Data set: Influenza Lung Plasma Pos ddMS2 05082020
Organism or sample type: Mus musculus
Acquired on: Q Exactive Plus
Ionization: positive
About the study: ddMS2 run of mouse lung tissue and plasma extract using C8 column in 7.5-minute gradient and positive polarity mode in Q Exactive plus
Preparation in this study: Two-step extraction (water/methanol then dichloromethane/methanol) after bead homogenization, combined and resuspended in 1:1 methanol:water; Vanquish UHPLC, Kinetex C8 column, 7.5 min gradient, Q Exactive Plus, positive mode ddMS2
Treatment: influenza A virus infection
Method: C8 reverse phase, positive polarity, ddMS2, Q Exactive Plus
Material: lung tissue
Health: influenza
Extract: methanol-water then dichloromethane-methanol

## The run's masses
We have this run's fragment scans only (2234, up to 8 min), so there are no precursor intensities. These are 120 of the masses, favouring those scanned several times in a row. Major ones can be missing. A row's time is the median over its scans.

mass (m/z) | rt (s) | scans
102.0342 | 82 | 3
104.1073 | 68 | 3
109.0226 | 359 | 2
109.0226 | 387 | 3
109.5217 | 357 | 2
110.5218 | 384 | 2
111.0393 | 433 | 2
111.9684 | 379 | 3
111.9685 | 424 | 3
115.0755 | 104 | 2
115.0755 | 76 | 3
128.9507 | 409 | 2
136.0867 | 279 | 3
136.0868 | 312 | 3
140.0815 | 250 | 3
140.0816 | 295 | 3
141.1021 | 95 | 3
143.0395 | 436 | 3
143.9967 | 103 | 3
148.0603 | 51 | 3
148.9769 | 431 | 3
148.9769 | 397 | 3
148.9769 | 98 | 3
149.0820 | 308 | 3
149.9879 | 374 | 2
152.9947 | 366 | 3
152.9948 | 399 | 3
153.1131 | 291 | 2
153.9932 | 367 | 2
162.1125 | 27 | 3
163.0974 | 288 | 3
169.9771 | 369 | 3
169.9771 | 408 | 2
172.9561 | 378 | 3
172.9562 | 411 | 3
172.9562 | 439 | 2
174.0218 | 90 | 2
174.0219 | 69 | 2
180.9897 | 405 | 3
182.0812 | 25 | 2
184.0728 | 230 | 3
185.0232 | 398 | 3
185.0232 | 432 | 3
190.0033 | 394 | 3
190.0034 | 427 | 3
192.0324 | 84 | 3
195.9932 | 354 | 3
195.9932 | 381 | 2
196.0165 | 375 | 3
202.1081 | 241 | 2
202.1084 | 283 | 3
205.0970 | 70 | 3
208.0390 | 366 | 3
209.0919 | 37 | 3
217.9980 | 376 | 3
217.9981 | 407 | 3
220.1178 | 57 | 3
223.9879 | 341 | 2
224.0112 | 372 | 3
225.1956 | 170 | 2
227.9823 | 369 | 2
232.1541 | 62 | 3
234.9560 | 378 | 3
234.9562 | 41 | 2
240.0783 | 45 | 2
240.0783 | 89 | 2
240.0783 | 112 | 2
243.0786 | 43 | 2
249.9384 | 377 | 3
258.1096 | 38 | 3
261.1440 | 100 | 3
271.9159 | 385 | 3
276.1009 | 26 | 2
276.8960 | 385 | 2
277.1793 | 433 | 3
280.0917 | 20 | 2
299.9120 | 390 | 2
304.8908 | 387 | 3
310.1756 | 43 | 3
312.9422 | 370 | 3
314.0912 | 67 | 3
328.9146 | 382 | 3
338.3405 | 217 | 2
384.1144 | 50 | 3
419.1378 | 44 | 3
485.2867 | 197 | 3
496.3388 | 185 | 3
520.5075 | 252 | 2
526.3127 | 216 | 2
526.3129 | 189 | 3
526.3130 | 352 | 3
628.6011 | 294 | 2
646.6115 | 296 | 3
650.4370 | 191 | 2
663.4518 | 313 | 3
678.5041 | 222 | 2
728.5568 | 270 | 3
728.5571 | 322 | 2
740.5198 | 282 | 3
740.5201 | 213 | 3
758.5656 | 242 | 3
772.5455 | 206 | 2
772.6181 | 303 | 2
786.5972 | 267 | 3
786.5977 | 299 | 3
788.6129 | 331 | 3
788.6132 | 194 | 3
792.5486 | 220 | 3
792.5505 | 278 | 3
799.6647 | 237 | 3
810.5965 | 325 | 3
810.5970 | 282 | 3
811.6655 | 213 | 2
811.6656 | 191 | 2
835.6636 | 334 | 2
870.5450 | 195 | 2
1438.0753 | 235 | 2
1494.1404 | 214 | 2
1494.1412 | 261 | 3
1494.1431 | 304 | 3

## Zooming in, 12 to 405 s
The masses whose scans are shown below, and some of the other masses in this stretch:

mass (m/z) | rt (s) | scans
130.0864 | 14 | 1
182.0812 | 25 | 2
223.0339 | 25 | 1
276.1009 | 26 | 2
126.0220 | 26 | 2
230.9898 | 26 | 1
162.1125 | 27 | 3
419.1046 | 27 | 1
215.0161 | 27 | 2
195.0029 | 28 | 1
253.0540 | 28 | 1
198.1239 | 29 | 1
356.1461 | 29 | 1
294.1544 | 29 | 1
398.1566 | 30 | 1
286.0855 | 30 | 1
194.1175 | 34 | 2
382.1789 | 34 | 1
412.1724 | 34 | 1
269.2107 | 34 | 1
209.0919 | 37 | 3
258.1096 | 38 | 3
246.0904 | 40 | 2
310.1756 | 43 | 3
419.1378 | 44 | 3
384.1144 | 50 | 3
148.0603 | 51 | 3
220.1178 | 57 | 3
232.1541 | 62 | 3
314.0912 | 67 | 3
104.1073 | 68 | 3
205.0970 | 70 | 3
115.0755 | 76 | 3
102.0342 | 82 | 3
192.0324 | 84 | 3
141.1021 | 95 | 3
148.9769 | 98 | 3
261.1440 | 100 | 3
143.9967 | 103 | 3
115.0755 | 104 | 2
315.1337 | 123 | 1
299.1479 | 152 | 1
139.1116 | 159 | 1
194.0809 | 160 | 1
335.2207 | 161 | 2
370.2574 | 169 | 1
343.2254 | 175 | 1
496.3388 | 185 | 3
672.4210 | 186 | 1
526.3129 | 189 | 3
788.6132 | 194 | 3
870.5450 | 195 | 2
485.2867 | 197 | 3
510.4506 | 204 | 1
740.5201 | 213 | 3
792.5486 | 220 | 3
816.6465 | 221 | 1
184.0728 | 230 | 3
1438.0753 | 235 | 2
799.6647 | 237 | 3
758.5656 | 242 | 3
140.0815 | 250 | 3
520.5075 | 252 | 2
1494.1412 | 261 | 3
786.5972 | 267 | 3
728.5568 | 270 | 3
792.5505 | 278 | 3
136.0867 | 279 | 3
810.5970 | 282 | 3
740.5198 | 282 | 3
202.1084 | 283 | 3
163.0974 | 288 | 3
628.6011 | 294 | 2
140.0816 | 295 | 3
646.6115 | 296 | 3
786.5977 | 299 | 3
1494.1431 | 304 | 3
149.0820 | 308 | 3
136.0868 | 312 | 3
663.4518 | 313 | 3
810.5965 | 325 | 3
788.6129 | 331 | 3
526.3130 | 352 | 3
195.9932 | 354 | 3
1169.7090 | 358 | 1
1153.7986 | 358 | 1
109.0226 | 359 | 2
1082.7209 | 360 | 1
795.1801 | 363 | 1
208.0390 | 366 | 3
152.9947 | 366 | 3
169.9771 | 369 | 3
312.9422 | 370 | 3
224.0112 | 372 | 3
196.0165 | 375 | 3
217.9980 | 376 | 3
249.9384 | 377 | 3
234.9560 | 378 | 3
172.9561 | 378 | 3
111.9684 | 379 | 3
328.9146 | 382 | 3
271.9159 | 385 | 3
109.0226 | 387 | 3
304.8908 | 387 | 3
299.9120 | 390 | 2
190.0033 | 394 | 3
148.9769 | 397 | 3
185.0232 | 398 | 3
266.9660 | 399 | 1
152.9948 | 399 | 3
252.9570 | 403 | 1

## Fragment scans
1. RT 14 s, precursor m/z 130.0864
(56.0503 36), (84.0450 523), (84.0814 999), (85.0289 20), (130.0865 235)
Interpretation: Fragment formulas: 84.0814 C5H10N+, 84.0450 C4H6NO+. Ion formula C6H12NO2+; adduct and structure open. May be an in-source fragment.

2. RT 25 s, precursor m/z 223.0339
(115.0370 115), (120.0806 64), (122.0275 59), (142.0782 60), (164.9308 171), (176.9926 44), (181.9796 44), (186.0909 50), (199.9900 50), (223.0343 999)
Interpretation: Precursor loses C2H6O to 176.9926.

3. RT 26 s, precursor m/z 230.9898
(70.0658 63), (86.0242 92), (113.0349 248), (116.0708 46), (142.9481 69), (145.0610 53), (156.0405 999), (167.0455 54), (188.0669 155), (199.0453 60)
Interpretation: Ion formula probably C6H8KO7+. Another ion of the same compound would help confirm this. Much of the strong signal is not assigned to this ion.

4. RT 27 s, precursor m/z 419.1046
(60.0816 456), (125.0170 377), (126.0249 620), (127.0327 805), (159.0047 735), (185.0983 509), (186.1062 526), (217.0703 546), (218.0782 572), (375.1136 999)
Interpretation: Assigned product ions: 375.1136 C20H18F3N2S+, 218.0782 C13H10F2N+, 217.0703 C10H14FO2S+, 185.0983 C10H14FO2+, 60.0816 C3H10N+. Formula only (level 4): C21H17F3N2O2S, [M+H]+.

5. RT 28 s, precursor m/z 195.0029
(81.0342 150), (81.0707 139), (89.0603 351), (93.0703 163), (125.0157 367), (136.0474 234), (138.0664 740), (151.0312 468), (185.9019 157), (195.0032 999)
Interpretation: Ion formula probably C3H9NaO6P+. The call may need more than this one scan.

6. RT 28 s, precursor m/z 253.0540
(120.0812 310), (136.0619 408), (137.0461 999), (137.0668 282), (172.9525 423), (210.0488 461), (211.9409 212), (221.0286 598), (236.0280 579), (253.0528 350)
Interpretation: C7H10N4NaO5+; most likely C7H10N4O5 as [M+Na]+. No structure assigned. Another ion of the same compound would help confirm this.

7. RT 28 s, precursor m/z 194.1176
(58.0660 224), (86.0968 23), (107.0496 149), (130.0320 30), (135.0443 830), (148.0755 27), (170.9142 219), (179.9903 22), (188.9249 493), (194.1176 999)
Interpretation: Precursor loses C3H9N to 135.0443. Fragments: 135.0443 C8H7O2+, 107.0496 C7H7O+, 58.0660 C3H8N+. Tentatively (4-carboxyphenyl)methyl-trimethylazanium, C[N+](C)(C)Cc1ccc(C(=O)O)cc1 or a related isomer (C11H16NO2, [M]+).
Possible structures for C11H16NO2 [M]+ (probability):
  (4-carboxyphenyl)methyl-trimethylazanium, C[N+](C)(C)Cc1ccc(C(=O)O)cc1: 0.45
  (3-carboxyphenyl)methyl-trimethylazanium, C[N+](C)(C)Cc1cccc(C(=O)O)c1: 0.03
  none of these: 0.52

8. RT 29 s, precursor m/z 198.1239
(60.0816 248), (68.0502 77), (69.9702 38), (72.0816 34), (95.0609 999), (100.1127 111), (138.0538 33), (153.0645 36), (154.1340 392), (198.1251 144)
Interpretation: Precursor loses CO2 to 154.1340. Assigned ions: 154.1340 C8H16N3+, 95.0609 C5H7N2+. Tentatively Hercynine, C[N+](C)(C)C(Cc1cnc[nH]1)C(=O)[O-] (C9H15N3O2, [M+H]+).
Possible structures for C9H15N3O2 [M+H]+ (probability):
  Hercynine, C[N+](C)(C)C(Cc1cnc[nH]1)C(=O)[O-]: 0.69
  none of these: 0.31

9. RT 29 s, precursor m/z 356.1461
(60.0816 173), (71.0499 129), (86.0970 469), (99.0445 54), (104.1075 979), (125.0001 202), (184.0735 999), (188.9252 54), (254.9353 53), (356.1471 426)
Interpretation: Assigned ions: 184.0735 C5H15NO4P+, 125.0001 C2H6O4P+, 104.1075 C5H14NO+, 86.0970 C5H12N+. Tentatively the lipid LPC 5:1;O (C13H26NO8P, [M+H]+).

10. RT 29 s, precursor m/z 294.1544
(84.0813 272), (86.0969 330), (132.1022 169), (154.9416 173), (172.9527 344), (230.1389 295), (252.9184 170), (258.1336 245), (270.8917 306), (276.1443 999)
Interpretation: Assigned ions: 276.1443 C12H22NO6+, 86.0969 C5H12N+. C12H24NO7+; most likely C12H23NO7 as [M+H]+. No structure assigned.

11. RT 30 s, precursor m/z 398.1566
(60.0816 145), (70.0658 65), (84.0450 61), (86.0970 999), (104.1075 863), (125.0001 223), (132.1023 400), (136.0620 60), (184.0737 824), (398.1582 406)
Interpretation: Fragments with one fitting formula: 104.1075 C5H14NO+, 86.0970 C5H12N+, 84.0450 C4H6NO+, 70.0658 C4H8N+, 60.0816 C3H10N+. Ranked ion formulas (unconfirmed): C20H25NNaO6+ 0.25.

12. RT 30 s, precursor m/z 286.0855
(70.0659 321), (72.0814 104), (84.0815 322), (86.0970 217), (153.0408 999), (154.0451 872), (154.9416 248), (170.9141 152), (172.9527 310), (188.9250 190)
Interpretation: Precursor loses C5H8O4 to 154.0451. Fragments with one fitting formula: 86.0970 C5H12N+, 84.0815 C5H10N+, 72.0814 C4H10N+, 70.0659 C4H8N+.

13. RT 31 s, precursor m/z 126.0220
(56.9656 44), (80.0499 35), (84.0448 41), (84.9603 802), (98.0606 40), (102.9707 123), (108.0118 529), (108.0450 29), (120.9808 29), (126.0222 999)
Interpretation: Precursor loses H2O to 108.0118. C2H7NO3S, seen as [M+H]+; assigned to Taurine, NCCS(=O)(=O)O.

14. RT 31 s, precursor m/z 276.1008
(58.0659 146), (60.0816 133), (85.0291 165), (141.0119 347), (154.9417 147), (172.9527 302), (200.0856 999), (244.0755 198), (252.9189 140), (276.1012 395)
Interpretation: Precursor loses CH4O to 244.0755. Fragments with one fitting formula: 85.0291 C4H5O2+, 60.0816 C3H10N+, 58.0659 C3H8N+.

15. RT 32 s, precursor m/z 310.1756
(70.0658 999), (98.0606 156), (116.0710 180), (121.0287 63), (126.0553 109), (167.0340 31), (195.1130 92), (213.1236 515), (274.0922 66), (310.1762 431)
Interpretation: Peaks explained: 213.1236 C10H17N2O3+, 195.1130 C10H15N2O2+, 126.0553 C6H8NO2+, 116.0710 C5H10NO2+, 98.0606 C5H8NO+, 70.0658 C4H8N+. Likely Pro-Pro-Pro, O=C(O)C1CCCN1C(=O)C1CCCN1C(=O)C1CCCN1 or a close isomer (C15H23N3O4, [M+H]+).

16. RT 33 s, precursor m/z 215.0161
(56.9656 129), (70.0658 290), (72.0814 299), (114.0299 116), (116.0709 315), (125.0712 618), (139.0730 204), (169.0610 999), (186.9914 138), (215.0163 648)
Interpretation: No confident match or formula.

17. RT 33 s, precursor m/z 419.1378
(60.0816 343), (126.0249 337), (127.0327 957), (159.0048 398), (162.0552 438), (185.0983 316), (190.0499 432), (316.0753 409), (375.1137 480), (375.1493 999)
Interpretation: Precursor loses CO2 to 375.1493. Ranked ion formulas (unconfirmed): C19H23N4O5S+ 0.53. The first would be C19H22N4O5S as [M+H]+. Assuming C19H23N4O5S+: assigned product ions: 375.1493 C18H23N4O3S+, 375.1137 C17H19N4O4S+, 127.0327 C5H7N2S+.

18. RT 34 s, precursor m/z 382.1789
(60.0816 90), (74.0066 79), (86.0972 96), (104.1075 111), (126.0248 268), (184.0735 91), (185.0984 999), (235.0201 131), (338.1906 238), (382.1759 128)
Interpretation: Precursor loses CO2 to 338.1906. Fragments with one fitting formula: 104.1075 C5H14NO+, 86.0972 C5H12N+, 60.0816 C3H10N+. Ranked ion formulas (unconfirmed): C18H28N3O4S+ 0.14.

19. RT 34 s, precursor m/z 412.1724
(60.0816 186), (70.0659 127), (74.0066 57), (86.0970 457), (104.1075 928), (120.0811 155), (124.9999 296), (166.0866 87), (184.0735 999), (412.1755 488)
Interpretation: Fragment formulas: 184.0735 C5H15NO4P+, 104.1075 C5H14NO+. Tentatively the lipid LPC 8:2;O2 (C16H30NO9P, [M+H]+).

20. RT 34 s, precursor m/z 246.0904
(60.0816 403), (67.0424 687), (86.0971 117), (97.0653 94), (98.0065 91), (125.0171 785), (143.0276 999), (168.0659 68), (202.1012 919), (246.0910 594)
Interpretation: Precursor loses CO2 to 202.1012. Fragments: 202.1012 C8H16N3OS+, 143.0276 C5H7N2OS+. C9H16N3O3S+; most likely C9H16N3O3S as [M]+. No structure assigned.
Possible structures (probability):
  C[N+](C)(C)C(C(=O)[O-])C(O)c1c[nH]c(=S)[nH]1 as [M+H]+: 0.27
  C[N+](C)(C)C(Cc1cnc(SO)[nH]1)C(=O)O as [M]+: 0.21
  none of these: 0.52

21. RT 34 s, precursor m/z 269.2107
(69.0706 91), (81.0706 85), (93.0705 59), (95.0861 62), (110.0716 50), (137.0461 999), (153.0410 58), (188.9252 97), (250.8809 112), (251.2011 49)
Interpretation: Ion formula C16H29O3+; adduct and structure open. A better scan would help confirm this. Much of the strong signal is not assigned to this ion.

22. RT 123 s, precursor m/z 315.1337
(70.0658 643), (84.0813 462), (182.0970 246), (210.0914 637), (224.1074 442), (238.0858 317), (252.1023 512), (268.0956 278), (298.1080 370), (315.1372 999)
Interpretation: Fragments: 252.1023 C16H14NO2+, 210.0914 C14H12NO+, 84.0813 C5H10N+, 70.0658 C4H8N+. C17H19N2O4+; most likely C17H18N2O4 as [M+H]+. No structure assigned.

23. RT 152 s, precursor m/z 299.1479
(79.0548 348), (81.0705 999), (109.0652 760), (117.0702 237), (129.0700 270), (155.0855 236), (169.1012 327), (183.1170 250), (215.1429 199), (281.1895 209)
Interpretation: Assigned ions: 183.1170 C14H15+, 169.1012 C13H13+, 129.0700 C10H9+, 109.0652 C7H9O+, 81.0705 C6H9+, 79.0548 C6H7+. Ion formula C15H23O6+; adduct and structure open.

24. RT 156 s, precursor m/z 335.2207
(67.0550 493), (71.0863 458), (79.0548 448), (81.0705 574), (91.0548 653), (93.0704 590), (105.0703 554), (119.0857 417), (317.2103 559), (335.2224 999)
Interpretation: C20H31O4+; most likely C20H30O4 as [M+H]+. No structure assigned.

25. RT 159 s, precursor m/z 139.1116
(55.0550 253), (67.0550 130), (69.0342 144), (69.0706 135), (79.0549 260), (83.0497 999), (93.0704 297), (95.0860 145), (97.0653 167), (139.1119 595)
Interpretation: Fragments: 93.0704 C7H9+, 83.0497 C5H7O+. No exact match. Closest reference: Perillaldehyde, C=C(C)C1CC=C(C=O)CC1 ([M+H]+ 151.1117), shifted by -12.0000 (-C). That gives C9H14O ([M+H]+). The link is tentative.

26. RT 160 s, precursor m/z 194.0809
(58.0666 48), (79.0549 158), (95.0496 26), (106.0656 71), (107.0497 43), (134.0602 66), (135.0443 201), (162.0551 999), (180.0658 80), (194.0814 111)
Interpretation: Assigned product ions: 162.0551 C9H8NO2+, 135.0443 C8H7O2+, 79.0549 C6H7+. C10H12NO3+; most likely C10H11NO3 as [M+H]+. No structure assigned.

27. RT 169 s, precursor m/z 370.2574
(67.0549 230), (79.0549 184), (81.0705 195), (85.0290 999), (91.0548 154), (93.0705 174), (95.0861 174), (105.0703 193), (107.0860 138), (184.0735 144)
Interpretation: Assigned ions: 105.0703 C8H9+, 85.0290 C4H5O2+, 81.0705 C6H9+, 67.0549 C5H7+. acylcarnitine; CAR 13:2;O; C20H35NO5; [M+H]+.

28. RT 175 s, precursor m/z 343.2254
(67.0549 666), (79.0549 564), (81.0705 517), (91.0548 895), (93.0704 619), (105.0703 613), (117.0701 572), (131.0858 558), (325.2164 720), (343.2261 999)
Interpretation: Peaks explained: 325.2164 C22H29O2+, 91.0548 C7H7+. Ion formula C22H31O3+; adduct and structure open.

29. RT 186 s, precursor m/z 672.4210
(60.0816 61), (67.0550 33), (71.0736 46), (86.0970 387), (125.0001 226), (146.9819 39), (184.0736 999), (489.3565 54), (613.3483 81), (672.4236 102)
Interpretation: Ion formula C33H64NNaO9P+; adduct and structure open. Another ion of the same compound would help confirm this.

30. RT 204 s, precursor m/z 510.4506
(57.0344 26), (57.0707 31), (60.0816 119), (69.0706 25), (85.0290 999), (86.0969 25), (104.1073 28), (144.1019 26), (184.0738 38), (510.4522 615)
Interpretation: Fragment formulas: 85.0290 C4H5O2+, 60.0816 C3H10N+. Ion formula C31H60NO4+; adduct and structure open.

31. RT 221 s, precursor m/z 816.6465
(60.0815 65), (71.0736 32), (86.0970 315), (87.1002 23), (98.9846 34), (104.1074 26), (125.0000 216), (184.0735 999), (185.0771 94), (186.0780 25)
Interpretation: Peaks explained: 184.0735 C5H15NO4P+, 86.0970 C5H12N+. phosphatidylcholine; PC 38:1; C46H90NO8P; [M+H]+.

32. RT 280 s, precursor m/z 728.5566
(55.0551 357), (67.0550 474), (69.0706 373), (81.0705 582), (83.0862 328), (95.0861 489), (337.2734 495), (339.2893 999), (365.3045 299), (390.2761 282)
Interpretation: Assigned ions: 339.2893 C21H39O3+, 81.0705 C6H9+. C41H79NO7P+; most likely C41H78NO7P as [M+H]+. No structure assigned.

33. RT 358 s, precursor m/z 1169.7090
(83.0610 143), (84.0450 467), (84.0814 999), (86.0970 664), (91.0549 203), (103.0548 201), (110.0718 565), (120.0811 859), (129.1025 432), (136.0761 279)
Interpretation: Fragments with one fitting formula: 120.0811 C8H10N+, 91.0549 C7H7+, 86.0970 C5H12N+, 84.0814 C5H10N+, 84.0450 C4H6NO+.

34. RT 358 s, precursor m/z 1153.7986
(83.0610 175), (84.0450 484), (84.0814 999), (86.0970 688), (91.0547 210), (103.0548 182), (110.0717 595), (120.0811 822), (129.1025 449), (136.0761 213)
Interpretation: Fragments with one fitting formula: 120.0811 C8H10N+, 91.0547 C7H7+, 86.0970 C5H12N+, 84.0814 C5H10N+, 84.0450 C4H6NO+.

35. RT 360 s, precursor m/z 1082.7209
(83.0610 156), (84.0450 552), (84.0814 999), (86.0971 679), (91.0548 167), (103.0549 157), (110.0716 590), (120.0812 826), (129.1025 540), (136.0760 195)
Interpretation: Fragments with one fitting formula: 120.0812 C8H10N+, 91.0548 C7H7+, 86.0971 C5H12N+, 84.0814 C5H10N+, 84.0450 C4H6NO+.

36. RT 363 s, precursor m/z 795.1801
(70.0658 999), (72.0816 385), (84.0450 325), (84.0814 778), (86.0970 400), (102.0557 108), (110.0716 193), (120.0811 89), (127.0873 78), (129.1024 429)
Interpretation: Fragments with one fitting formula: 86.0970 C5H12N+, 84.0814 C5H10N+, 84.0450 C4H6NO+, 72.0816 C4H10N+, 70.0658 C4H8N+.

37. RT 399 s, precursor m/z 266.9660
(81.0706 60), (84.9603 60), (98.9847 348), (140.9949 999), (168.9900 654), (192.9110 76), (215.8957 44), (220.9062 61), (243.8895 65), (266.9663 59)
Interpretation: Precursor loses H3PO4 to 168.9900. Fragment formulas: 168.9900 C3H6O6P+, 140.9949 C2H6O5P+, 98.9847 H4O4P+. Tentatively 2,3-Bisphosphoglyceric acid, O=C(O)C(COP(=O)(O)O)OP(=O)(O)O or a related isomer (C3H8O10P2, [M+H]+).
Possible structures for C3H8O10P2 [M+H]+ (probability):
  2,3-Bisphosphoglyceric acid, O=C(O)C(COP(=O)(O)O)OP(=O)(O)O: 0.38
  1,3-Bisphosphoglyceric acid, O=C(OP(=O)(O)O)C(O)COP(=O)(O)O: 0.09
  (1,2-dihydroxy-3-oxo-3-phosphonooxypropyl)phosphonic acid, O=C(OP(=O)(O)O)C(O)C(O)P(=O)(O)O: 0.03
  none of these: 0.50

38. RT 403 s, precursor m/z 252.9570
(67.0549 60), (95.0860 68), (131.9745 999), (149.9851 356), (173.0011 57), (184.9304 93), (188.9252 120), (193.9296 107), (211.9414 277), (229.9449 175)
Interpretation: Likely inorganic or metal-containing ion.

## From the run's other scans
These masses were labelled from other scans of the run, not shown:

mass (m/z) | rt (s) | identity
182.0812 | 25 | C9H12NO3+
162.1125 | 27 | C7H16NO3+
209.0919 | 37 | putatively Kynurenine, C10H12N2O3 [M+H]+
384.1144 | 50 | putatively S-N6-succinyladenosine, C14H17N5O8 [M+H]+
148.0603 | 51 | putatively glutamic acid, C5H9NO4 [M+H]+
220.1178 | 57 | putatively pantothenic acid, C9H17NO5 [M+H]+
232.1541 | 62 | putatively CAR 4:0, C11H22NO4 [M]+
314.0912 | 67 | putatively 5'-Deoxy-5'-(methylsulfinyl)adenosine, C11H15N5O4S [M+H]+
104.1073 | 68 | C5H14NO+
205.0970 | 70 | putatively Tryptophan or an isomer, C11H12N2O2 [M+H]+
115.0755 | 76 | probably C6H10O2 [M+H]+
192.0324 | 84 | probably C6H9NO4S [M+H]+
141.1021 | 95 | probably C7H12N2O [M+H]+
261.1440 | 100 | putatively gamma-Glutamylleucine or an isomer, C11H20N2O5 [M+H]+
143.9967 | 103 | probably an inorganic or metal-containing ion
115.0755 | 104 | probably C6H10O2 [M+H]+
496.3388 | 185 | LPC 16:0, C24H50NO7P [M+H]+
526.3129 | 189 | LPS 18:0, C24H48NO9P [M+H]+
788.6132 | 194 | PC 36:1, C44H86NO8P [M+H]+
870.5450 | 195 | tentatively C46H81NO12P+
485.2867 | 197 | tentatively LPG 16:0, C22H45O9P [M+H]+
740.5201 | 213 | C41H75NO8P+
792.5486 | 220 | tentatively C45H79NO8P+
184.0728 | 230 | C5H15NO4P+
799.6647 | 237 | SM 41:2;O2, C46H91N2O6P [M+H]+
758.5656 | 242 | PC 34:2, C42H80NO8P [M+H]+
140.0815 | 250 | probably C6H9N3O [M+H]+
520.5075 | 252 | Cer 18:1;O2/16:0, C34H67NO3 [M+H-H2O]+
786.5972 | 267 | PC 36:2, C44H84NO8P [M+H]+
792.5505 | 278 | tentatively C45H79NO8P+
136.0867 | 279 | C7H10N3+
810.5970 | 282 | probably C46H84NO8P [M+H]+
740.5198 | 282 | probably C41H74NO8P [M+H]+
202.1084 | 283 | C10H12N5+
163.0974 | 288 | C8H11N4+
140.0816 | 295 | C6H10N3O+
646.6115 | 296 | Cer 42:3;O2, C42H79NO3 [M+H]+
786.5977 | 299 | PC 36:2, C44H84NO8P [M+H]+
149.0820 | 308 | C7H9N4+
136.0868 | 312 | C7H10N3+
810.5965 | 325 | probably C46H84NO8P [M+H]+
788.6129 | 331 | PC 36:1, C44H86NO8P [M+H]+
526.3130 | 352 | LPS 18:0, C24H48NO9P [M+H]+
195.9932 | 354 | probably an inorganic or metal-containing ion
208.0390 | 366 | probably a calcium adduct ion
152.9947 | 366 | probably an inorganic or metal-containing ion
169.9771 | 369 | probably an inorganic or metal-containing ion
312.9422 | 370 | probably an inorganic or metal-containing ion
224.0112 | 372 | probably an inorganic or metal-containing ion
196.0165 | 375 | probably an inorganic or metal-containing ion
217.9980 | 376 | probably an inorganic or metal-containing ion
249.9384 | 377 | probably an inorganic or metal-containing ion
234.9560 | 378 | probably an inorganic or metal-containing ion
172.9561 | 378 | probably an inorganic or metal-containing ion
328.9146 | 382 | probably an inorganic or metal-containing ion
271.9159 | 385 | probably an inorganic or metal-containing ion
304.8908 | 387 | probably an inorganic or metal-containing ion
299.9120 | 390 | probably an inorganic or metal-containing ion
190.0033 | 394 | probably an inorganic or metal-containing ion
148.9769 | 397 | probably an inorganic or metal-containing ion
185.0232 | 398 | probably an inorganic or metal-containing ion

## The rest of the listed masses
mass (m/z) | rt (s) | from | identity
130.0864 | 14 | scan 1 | C6H12NO2+
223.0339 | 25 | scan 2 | no label
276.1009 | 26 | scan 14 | no label
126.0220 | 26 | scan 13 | likely Taurine, C2H7NO3S [M+H]+
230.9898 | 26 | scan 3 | tentatively C6H8KO7+ (the spectrum may be mixed)
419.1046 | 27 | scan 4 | probably C21H17F3N2O2S [M+H]+
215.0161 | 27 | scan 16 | no label
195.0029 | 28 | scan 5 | tentatively C3H9NaO6P+
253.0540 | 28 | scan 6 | probably C7H10N4O5 [M+Na]+
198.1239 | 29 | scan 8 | tentatively Hercynine, C9H15N3O2 [M+H]+
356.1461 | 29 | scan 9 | tentatively LPC 5:1;O, C13H26NO8P [M+H]+
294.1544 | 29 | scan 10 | probably C12H23NO7 [M+H]+
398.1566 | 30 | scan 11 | no label
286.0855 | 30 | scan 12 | no label
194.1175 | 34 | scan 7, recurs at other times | tentatively (4-carboxyphenyl)methyl-trimethylazanium or an isomer, C11H16NO2 [M]+, usually a lab contaminant (perhaps background, or a peak's tail)
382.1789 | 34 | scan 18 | no label
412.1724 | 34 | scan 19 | tentatively LPC 8:2;O2, C16H30NO9P [M+H]+
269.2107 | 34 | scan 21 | probably C16H29O3+ (the spectrum may be mixed)
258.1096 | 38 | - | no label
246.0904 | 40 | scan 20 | probably C9H16N3O3S [M]+
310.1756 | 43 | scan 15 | likely Pro-Pro-Pro or an isomer, C15H23N3O4 [M+H]+
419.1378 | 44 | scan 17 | no label
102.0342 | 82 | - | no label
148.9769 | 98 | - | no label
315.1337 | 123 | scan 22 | probably C17H18N2O4 [M+H]+
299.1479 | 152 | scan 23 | C15H23O6+
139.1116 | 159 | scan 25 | probably C9H14O [M+H]+
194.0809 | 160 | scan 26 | probably C10H11NO3 [M+H]+
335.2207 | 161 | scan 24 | probably C20H30O4 [M+H]+
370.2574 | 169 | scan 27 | CAR 13:2;O, C20H35NO5 [M+H]+
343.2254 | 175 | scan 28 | C22H31O3+
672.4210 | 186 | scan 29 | probably C33H64NNaO9P+
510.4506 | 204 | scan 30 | C31H60NO4+
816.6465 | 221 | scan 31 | PC 38:1, C46H90NO8P [M+H]+
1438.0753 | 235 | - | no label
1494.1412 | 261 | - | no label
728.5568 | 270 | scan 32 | probably C41H78NO7P [M+H]+
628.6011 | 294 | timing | probably [M+H-H2O]+ of the molecule that gives 646.6115 (Cer 42:3;O2)
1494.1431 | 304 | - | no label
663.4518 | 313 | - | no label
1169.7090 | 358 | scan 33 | no label
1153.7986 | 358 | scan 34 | no label
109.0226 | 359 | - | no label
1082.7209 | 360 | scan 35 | no label
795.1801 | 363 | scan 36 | no label
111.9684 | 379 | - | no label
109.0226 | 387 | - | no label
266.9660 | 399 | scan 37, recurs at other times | tentatively 2,3-Bisphosphoglyceric acid or an isomer, C3H8O10P2 [M+H]+ (perhaps background, or a peak's tail)
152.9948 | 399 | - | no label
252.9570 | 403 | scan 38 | probably an inorganic or metal-containing ion

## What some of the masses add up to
- At 296 s, 2 masses probably come from one molecule, Cer 42:3;O2 (C42H79NO3): 646.6115 [M+H]+ and 628.6011 [M+H-H2O]+.